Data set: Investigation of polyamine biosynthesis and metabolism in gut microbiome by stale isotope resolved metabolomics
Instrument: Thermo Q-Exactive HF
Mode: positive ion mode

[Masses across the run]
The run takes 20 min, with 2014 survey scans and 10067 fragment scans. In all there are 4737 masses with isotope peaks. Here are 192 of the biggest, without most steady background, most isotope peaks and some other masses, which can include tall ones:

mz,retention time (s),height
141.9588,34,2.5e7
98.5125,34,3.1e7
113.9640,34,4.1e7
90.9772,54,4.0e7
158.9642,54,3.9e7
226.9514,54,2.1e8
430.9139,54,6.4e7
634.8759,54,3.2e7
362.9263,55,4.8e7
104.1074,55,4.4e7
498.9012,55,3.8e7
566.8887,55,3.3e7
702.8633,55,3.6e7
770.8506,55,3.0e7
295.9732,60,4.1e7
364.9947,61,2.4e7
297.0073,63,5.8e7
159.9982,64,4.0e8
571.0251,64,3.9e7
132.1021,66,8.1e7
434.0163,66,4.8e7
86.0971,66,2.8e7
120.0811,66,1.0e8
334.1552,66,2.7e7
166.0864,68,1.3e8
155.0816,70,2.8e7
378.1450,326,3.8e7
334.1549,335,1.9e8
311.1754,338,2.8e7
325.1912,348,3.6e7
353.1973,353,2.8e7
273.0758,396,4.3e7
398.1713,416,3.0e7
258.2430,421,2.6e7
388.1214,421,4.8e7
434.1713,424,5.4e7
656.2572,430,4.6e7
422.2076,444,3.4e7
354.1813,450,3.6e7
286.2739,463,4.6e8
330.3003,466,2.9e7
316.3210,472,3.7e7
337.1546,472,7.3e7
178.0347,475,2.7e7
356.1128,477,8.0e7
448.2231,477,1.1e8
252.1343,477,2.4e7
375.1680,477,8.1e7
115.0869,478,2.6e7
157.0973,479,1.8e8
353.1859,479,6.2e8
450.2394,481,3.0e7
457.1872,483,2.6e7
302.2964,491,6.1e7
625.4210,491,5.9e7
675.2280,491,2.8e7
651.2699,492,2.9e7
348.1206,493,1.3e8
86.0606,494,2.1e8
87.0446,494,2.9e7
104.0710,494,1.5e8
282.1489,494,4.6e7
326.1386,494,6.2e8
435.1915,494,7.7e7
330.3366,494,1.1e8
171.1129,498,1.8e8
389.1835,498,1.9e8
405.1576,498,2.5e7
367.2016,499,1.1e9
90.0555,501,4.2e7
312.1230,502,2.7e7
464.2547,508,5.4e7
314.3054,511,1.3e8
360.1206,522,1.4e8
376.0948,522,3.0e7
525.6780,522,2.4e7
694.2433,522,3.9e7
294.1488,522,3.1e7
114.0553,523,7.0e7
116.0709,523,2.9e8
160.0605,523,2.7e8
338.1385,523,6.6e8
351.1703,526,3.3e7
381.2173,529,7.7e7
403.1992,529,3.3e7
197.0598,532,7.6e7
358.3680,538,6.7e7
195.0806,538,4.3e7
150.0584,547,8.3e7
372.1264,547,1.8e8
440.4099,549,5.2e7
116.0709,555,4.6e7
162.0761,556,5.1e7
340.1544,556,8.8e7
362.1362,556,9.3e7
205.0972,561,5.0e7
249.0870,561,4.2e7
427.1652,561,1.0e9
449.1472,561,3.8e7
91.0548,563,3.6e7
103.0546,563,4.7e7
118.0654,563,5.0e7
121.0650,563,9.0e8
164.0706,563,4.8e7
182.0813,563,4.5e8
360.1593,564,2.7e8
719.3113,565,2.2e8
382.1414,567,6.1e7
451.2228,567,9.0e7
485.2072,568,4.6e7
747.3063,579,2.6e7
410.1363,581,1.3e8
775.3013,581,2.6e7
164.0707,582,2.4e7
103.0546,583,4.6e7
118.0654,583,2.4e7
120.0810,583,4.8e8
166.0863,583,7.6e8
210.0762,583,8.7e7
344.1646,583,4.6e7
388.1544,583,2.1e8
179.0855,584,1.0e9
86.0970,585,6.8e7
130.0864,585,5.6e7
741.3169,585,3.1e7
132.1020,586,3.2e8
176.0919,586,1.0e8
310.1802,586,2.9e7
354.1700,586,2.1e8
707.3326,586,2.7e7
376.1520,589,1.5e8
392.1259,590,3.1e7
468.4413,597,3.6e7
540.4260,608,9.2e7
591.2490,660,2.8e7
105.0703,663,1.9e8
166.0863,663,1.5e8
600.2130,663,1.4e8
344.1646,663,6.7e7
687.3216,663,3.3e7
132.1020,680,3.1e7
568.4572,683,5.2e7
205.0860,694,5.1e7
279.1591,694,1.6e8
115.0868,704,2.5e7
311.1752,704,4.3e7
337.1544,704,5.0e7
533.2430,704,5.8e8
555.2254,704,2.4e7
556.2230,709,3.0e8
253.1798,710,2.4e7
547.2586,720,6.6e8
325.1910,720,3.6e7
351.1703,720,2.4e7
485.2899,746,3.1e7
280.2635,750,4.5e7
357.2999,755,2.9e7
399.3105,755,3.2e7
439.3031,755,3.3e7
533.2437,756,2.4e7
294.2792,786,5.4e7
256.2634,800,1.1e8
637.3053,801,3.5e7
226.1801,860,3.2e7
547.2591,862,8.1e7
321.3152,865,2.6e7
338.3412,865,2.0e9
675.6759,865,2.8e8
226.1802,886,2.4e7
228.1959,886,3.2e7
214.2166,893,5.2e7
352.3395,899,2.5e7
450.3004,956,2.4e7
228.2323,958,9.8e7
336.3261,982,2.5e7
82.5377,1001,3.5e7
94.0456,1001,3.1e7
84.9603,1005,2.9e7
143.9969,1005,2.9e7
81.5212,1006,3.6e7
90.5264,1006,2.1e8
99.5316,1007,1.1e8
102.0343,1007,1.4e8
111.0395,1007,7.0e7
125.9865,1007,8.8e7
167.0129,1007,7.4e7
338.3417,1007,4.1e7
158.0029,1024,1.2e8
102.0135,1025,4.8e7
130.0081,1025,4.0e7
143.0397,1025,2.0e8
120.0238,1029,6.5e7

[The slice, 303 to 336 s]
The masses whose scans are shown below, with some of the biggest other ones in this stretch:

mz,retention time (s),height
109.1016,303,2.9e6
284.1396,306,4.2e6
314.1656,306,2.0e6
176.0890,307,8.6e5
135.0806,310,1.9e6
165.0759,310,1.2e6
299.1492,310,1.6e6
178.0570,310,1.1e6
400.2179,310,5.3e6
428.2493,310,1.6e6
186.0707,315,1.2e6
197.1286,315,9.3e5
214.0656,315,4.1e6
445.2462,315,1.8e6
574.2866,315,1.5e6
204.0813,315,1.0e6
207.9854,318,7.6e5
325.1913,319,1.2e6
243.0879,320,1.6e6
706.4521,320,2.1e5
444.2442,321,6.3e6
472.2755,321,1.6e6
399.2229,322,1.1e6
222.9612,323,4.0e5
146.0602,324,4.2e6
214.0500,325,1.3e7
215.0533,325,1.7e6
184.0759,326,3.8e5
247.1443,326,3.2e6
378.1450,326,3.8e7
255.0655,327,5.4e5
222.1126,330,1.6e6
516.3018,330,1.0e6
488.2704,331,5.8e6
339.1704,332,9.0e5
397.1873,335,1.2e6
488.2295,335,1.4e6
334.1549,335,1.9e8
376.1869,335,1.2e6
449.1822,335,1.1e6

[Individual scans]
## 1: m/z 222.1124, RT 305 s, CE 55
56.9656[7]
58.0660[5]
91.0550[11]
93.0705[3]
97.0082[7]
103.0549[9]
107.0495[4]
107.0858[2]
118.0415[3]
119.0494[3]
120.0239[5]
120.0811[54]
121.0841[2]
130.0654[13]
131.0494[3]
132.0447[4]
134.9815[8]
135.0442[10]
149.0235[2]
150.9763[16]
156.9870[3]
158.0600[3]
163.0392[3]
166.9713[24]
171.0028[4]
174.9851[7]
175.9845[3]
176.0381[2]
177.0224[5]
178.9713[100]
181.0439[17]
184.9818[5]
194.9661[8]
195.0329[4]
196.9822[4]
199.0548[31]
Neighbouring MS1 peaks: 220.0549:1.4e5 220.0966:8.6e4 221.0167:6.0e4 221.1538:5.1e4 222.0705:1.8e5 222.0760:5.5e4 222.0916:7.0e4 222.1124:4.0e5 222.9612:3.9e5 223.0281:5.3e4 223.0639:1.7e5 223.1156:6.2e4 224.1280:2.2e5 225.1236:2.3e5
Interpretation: C12H16NO3+; most likely C12H15NO3 as [M+H]+. No structure assigned. Some main peaks are unassigned, so the spectrum may be mixed.

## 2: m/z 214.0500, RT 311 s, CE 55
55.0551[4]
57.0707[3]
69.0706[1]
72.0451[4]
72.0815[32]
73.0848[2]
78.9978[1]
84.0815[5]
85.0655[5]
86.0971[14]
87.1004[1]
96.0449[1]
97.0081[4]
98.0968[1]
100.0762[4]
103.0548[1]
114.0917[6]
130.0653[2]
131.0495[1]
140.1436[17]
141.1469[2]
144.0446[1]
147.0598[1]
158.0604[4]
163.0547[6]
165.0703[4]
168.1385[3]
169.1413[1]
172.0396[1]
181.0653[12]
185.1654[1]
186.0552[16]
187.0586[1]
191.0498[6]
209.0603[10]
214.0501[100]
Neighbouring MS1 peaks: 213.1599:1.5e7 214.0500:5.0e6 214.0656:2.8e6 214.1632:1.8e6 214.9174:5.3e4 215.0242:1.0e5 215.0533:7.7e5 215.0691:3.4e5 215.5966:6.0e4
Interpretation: Ion formula C12H8NO3+; adduct and structure open. A better scan would help confirm this. The spectrum may be mixed.

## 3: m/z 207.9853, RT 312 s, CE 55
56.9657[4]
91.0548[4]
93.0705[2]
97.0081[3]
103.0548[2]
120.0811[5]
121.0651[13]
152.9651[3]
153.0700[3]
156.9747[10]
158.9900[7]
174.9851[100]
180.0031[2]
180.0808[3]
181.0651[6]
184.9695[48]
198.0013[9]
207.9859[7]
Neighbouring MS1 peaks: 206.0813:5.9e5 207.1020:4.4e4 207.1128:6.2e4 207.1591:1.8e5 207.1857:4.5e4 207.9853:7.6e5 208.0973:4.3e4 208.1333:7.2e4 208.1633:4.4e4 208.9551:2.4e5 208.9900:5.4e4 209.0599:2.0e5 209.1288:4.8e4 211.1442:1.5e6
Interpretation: Likely inorganic or metal-containing ion. Estimated probability 0.80.

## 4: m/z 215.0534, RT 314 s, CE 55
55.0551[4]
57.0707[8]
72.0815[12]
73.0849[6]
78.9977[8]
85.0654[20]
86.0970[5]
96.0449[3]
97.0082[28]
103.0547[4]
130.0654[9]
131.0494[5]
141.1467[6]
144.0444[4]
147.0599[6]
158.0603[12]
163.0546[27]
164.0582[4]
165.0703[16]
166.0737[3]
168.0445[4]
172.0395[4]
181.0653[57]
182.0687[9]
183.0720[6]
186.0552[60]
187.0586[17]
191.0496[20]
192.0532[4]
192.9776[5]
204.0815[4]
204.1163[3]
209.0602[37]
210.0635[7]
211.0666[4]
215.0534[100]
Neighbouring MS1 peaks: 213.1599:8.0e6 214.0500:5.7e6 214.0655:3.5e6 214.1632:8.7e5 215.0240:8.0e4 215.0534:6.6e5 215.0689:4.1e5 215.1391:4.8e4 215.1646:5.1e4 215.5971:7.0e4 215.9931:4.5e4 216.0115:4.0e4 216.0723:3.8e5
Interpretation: Ion formula C12H8NO3+; adduct and structure open. The selected precursor is its M+1 isotope peak. The spectrum may be mixed.

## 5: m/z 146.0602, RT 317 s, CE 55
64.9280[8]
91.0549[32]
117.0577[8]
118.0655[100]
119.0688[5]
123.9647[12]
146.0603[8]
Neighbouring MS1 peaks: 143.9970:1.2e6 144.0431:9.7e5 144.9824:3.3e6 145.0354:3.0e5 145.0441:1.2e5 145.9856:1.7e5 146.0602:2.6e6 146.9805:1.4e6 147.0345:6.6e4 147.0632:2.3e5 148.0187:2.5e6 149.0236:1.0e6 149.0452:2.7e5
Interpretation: Ion formula C9H8NO+; adduct and structure open. Estimated probability 1.00.
Assigned peaks:
  91.0549 = C7H7+ loss of C2HNO
  118.0655 = C8H8N+ loss of CO
  146.0603 = C9H8NO+ precursor

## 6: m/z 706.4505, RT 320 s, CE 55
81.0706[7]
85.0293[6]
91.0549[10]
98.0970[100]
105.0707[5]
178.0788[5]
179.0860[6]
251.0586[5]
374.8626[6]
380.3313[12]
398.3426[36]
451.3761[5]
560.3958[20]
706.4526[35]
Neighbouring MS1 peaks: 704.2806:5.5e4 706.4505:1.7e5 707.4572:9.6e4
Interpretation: Likely beta-Chaconine, CC1CCC2C(C)C3C(CC4C5CC=C6CC(OC7OC(CO)C(O)C(O)C7OC7OC(C)C(O)C(O)C7O)CCC6(C)C5CCC43C)N2C1 or a close isomer (C39H63NO10, [M+H]+). Estimated probability 0.76.
Candidates for C39H63NO10 [M+H]+, with the chance of each:
  beta-Chaconine, CC1CCC2C(C)C3C(CC4C5CC=C6CC(OC7OC(CO)C(O)C(O)C7OC7OC(C)C(O)C(O)C7O)CCC6(C)C5CCC43C)N2C1 (0.18)
  CC1CCC(C(C)C2(C)CCC3C2=CCC2C3CC=C3CC(OC4OC(CO)C(O)C(O)C4OC4OC(C)C(O)C(O)C4O)CCC32C)NC1 (0.08)
  beta2-Chaconine, CC1CCC2C(C)C3C(CC4C5CC=C6CC(OC7OC(CO)C(OC8OC(C)C(O)C(O)C8O)C(O)C7O)CCC6(C)C5CCC43C)N2C1 (0.06)
  CC1CCC2C(C)C3C(CC4C5CC=C6CC(OC7OC(COC8OC(C)C(O)C(O)C8O)C(O)C(O)C7O)CCC6(C)C5CCC43C)N2C1 (in silico) (0.04)
  not listed (0.64)
Assigned peaks:
  81.0706 = C6H9+
  85.0293 = C4H5O2+
  91.0549 = C7H7+
  98.0970 = C6H12N+
  105.0707 = C8H9+
  179.0860 = C14H11+
  398.3426 = C27H44NO+
  560.3958 = C33H54NO6+ loss of C6H10O4
  706.4526 = C39H64NO10+ precursor

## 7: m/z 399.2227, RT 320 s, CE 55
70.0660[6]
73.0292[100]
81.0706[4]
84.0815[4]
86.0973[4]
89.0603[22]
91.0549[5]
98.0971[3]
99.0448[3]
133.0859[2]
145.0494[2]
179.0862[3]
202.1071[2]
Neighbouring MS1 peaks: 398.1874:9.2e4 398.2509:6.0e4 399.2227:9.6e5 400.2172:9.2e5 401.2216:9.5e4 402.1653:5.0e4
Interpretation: Ion formula probably C17H35O10+. The call may need more than this one scan. Estimated probability 0.73.
Candidates for C17H34O10 [M+H]+, with the chance of each:
  O=COCCOCCOCCOCCOCCOCCOCCOCCO (in silico) (0.10)
  O=C(O)CCOCCOCCOCCOCCOCCOCCOCCO (0.09)
  not listed (0.81)
Assigned peaks:
  73.0292 = C3H5O2+
  81.0706 = C6H9+
  89.0603 = C4H9O2+
  91.0549 = C7H7+

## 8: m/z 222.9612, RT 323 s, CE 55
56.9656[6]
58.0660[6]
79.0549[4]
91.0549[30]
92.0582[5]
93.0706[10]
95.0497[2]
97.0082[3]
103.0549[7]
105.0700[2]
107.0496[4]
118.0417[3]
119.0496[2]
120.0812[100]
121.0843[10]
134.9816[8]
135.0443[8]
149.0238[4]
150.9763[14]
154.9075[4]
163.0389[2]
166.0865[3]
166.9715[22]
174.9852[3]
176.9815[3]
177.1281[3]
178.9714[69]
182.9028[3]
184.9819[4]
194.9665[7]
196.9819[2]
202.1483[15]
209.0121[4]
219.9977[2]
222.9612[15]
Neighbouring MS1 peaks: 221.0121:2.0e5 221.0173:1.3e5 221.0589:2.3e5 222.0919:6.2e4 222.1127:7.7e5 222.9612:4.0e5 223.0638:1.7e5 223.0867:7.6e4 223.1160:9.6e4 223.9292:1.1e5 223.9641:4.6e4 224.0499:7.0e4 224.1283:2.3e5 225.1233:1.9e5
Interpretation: Mass differences fit CO2 to 178.9714. No confident formula. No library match.

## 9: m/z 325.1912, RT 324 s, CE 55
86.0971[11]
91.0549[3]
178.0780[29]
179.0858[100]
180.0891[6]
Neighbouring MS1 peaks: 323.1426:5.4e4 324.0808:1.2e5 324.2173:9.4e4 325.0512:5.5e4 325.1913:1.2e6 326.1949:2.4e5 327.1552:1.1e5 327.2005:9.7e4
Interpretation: Ion formula C20H25N2O2+; adduct and structure open. Estimated probability 1.00.
Assigned peaks:
  86.0971 = C5H12N+
  178.0780 = C14H10+•
  179.0858 = C14H11+ loss of C6H14N2O2

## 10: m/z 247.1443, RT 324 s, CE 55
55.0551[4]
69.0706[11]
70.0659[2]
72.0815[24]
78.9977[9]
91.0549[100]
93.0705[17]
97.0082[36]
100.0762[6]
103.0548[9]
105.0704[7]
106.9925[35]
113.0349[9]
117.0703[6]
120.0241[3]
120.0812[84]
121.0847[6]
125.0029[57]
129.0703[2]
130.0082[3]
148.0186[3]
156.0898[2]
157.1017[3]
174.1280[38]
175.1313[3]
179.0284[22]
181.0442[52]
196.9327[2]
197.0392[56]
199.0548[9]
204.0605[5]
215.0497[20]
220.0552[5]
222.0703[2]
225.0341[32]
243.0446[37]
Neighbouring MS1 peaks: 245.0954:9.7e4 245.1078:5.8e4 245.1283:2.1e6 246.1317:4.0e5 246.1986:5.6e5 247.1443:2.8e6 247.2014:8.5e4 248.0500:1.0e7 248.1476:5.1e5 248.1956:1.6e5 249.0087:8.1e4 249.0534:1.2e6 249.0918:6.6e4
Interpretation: Ion formula probably C14H19N2O2+. Some main peaks are unassigned, so the spectrum may be mixed.

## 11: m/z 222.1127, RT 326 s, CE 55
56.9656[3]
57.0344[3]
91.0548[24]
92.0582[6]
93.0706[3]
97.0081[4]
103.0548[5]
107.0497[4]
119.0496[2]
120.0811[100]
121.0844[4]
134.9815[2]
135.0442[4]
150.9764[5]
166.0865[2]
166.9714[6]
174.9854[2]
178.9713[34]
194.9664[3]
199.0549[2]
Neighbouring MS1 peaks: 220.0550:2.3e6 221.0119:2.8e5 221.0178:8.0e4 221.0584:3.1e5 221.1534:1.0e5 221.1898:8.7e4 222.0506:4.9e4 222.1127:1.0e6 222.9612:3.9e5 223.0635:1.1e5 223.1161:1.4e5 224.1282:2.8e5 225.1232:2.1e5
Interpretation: C12H16NO3+; most likely C12H15NO3 as [M+H]+. No structure assigned. Estimated probability 0.94.
Assigned peaks:
  91.0548 = C7H7+ loss of C5H9NO3
  103.0548 = C8H7+ loss of C4H9NO3
  120.0811 = C8H10N+ loss of C4H6O3
  135.0442 = C8H7O2+ loss of C4H9NO

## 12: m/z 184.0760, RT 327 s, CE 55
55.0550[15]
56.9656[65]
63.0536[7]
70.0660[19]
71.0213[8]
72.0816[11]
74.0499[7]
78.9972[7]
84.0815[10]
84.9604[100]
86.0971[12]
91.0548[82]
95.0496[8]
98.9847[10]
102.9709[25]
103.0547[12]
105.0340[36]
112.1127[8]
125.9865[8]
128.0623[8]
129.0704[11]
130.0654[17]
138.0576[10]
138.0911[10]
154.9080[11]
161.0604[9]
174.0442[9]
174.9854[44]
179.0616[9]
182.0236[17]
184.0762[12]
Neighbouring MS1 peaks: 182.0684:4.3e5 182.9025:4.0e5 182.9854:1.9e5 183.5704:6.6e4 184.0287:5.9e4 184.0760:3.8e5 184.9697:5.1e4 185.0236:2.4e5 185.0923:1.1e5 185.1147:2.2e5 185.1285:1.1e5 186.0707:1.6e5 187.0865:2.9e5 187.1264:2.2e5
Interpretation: Fragments with one fitting formula: 130.0654 C9H8N+, 129.0704 C10H9+, 103.0547 C8H7+, 91.0548 C7H7+, 86.0971 C5H12N+, 72.0816 C4H10N+, 70.0660 C4H8N+, 55.0550 C4H7+. No confident formula. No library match.

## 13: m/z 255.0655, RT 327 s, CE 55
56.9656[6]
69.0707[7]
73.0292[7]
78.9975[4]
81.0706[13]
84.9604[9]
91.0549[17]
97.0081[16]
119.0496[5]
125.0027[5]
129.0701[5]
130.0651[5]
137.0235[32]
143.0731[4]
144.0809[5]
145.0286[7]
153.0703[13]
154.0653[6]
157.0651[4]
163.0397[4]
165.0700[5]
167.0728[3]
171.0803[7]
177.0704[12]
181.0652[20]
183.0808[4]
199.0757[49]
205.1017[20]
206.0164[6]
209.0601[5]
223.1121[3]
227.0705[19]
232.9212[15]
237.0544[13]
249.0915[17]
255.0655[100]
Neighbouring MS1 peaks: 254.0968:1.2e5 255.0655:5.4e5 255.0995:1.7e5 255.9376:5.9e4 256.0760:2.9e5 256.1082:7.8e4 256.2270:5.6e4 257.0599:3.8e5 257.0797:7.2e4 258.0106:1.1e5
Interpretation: Ion formula C15H11O4+; adduct and structure open. Estimated probability 1.00.
Candidates for C15H10O4 [M+H]+, with the chance of each:
  Daidzein, O=c1c(-c2ccc(O)cc2)coc2cc(O)ccc12 (0.35)
  Hispidol, O=C1C(=Cc2ccc(O)cc2)Oc2cc(O)ccc21 (0.20)
  O=C1C(=Cc2ccccc2O)Oc2cc(O)ccc21 (0.03)
  not listed (0.42)
Assigned peaks:
  73.0292 = C3H5O2+ loss of C12H6O2
  91.0549 = C7H7+ loss of C8H4O4
  119.0496 = C8H7O+ loss of C7H4O3
  137.0235 = C7H5O3+ loss of C8H6O
  145.0286 = C9H5O2+ loss of C6H6O2
  153.0703 = C12H9+ loss of C3H2O4
  157.0651 = C11H9O+ loss of C4H2O3
  163.0397 = C9H7O3+ loss of C6H4O
  165.0700 = C13H9+ loss of C2H2O4
  171.0803 = C12H11O+ loss of C3O3
  177.0704 = C14H9+ loss of CH2O4
  181.0652 = C13H9O+ loss of C2H2O3
  183.0808 = C13H11O+ loss of C2O3
  199.0757 = C13H11O2+ loss of C2O2
  209.0601 = C14H9O2+ loss of CH2O2
  227.0705 = C14H11O3+ loss of CO
  255.0655 = C15H11O4+ precursor

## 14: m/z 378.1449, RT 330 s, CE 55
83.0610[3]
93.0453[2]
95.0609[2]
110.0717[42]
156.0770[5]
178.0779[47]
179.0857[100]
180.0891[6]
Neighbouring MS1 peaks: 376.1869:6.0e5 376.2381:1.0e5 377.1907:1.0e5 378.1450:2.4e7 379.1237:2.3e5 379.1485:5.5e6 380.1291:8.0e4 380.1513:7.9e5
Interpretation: C21H20N3O4+; most likely C21H19N3O4 as [M+H]+. No structure assigned. Estimated probability 0.96.
Candidates for C21H19N3O4 [M+H]+, with the chance of each:
  O=C(NC(Cc1cnc[nH]1)C(=O)O)OCC1c2ccccc2-c2ccccc21 (0.55)
  NC(Cc1cnc[nH]1)(C(=O)O)C(=O)OCC1c2ccccc2-c2ccccc21 (0.04)
  O=C(NC(Cc1ccn[nH]1)C(=O)O)OCC1c2ccccc2-c2ccccc21 (0.04)
  O=C(NC(Cn1cccn1)C(=O)O)OCC1c2ccccc2-c2ccccc21 (0.03)
  not listed (0.34)
Assigned peaks:
  110.0717 = C5H8N3+
  156.0770 = C6H10N3O2+
  178.0779 = C14H10+•
  179.0857 = C14H11+ loss of C7H9N3O4

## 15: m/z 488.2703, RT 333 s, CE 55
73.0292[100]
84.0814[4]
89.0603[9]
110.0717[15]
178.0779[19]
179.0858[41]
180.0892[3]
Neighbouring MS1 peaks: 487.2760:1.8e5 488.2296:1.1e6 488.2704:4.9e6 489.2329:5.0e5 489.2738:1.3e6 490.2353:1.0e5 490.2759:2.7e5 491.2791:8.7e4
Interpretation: Tentatively O=C(O)CCOCCOCCOCCOCCOCCOCCOCCOCCC(=O)O (C20H38O12, [M+NH4]+). A better scan would help confirm this. Estimated probability 0.51.
Candidates for C20H38O12 [M+NH4]+, with the chance of each:
  O=C(O)CCOCCOCCOCCOCCOCCOCCOCCOCCC(=O)O (0.51)
  O=C(CCC(=O)OCCOCCOCCOCCO)OCCOCCOCCOCCO (0.03)
  COC(=O)COCCOCCOCCOCCOCCOCCOCCOCC(=O)OC (0.03)
  not listed (0.43)
Assigned peaks:
  73.0292 = C3H5O2+
  89.0603 = C4H9O2+
  178.0779 = C14H10+•
  179.0858 = C14H11+

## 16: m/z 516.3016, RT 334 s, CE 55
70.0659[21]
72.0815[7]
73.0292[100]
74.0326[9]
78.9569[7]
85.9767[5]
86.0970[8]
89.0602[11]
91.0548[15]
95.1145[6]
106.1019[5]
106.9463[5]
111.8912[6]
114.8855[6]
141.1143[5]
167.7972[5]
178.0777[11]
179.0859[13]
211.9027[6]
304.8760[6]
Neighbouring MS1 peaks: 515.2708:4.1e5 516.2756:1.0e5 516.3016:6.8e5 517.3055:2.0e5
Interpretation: Ranked ion formulas (unconfirmed): C22H46NO12+, score 0.71. Assuming C22H46NO12+: fragment formulas: 179.0859 C14H11+, 91.0548 C7H7+, 89.0602 C4H9O2+, 73.0292 C3H5O2+. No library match.

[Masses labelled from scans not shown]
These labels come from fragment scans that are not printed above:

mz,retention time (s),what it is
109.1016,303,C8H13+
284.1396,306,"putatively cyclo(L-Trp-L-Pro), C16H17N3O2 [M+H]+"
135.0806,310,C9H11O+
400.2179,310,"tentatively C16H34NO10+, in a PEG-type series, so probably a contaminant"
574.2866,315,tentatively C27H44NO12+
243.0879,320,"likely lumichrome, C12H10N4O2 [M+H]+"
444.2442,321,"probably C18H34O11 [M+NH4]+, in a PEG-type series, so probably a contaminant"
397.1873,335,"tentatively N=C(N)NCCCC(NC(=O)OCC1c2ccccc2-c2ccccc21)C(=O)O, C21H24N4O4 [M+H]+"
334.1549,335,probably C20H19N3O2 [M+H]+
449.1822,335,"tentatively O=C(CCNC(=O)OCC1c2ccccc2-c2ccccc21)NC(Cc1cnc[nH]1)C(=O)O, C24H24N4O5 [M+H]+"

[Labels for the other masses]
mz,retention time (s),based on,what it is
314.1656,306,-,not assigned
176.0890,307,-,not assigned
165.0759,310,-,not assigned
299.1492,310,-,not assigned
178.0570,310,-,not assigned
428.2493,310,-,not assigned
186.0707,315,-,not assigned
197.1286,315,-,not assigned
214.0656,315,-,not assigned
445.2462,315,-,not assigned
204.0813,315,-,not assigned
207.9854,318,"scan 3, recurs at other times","probably an inorganic or metal-containing ion (perhaps background, or a peak's tail)"
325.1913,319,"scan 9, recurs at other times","C20H25N2O2+ (perhaps background, or a peak's tail)"
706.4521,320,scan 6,"likely beta-Chaconine or an isomer, C39H63NO10 [M+H]+"
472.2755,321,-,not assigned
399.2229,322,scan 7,tentatively C17H35O10+
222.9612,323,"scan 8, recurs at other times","not assigned (perhaps background, or a peak's tail)"
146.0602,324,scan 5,C9H8NO+
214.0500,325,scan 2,probably C12H8NO3+ (the spectrum may be mixed)
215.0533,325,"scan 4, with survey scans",probably an isotope peak of 214.0500
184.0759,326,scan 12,not assigned
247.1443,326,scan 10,tentatively C14H19N2O2+ (the spectrum may be mixed)
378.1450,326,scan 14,probably C21H19N3O4 [M+H]+
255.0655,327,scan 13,C15H11O4+
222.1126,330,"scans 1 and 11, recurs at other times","probably C12H15NO3 [M+H]+ (the spectrum may be mixed) (perhaps background, or a peak's tail)"
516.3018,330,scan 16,not assigned
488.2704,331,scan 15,"tentatively O=C(O)CCOCCOCCOCCOCCOCCOCCOCCOCCC(=O)O, C20H38O12 [M+NH4]+, usually a lab contaminant"
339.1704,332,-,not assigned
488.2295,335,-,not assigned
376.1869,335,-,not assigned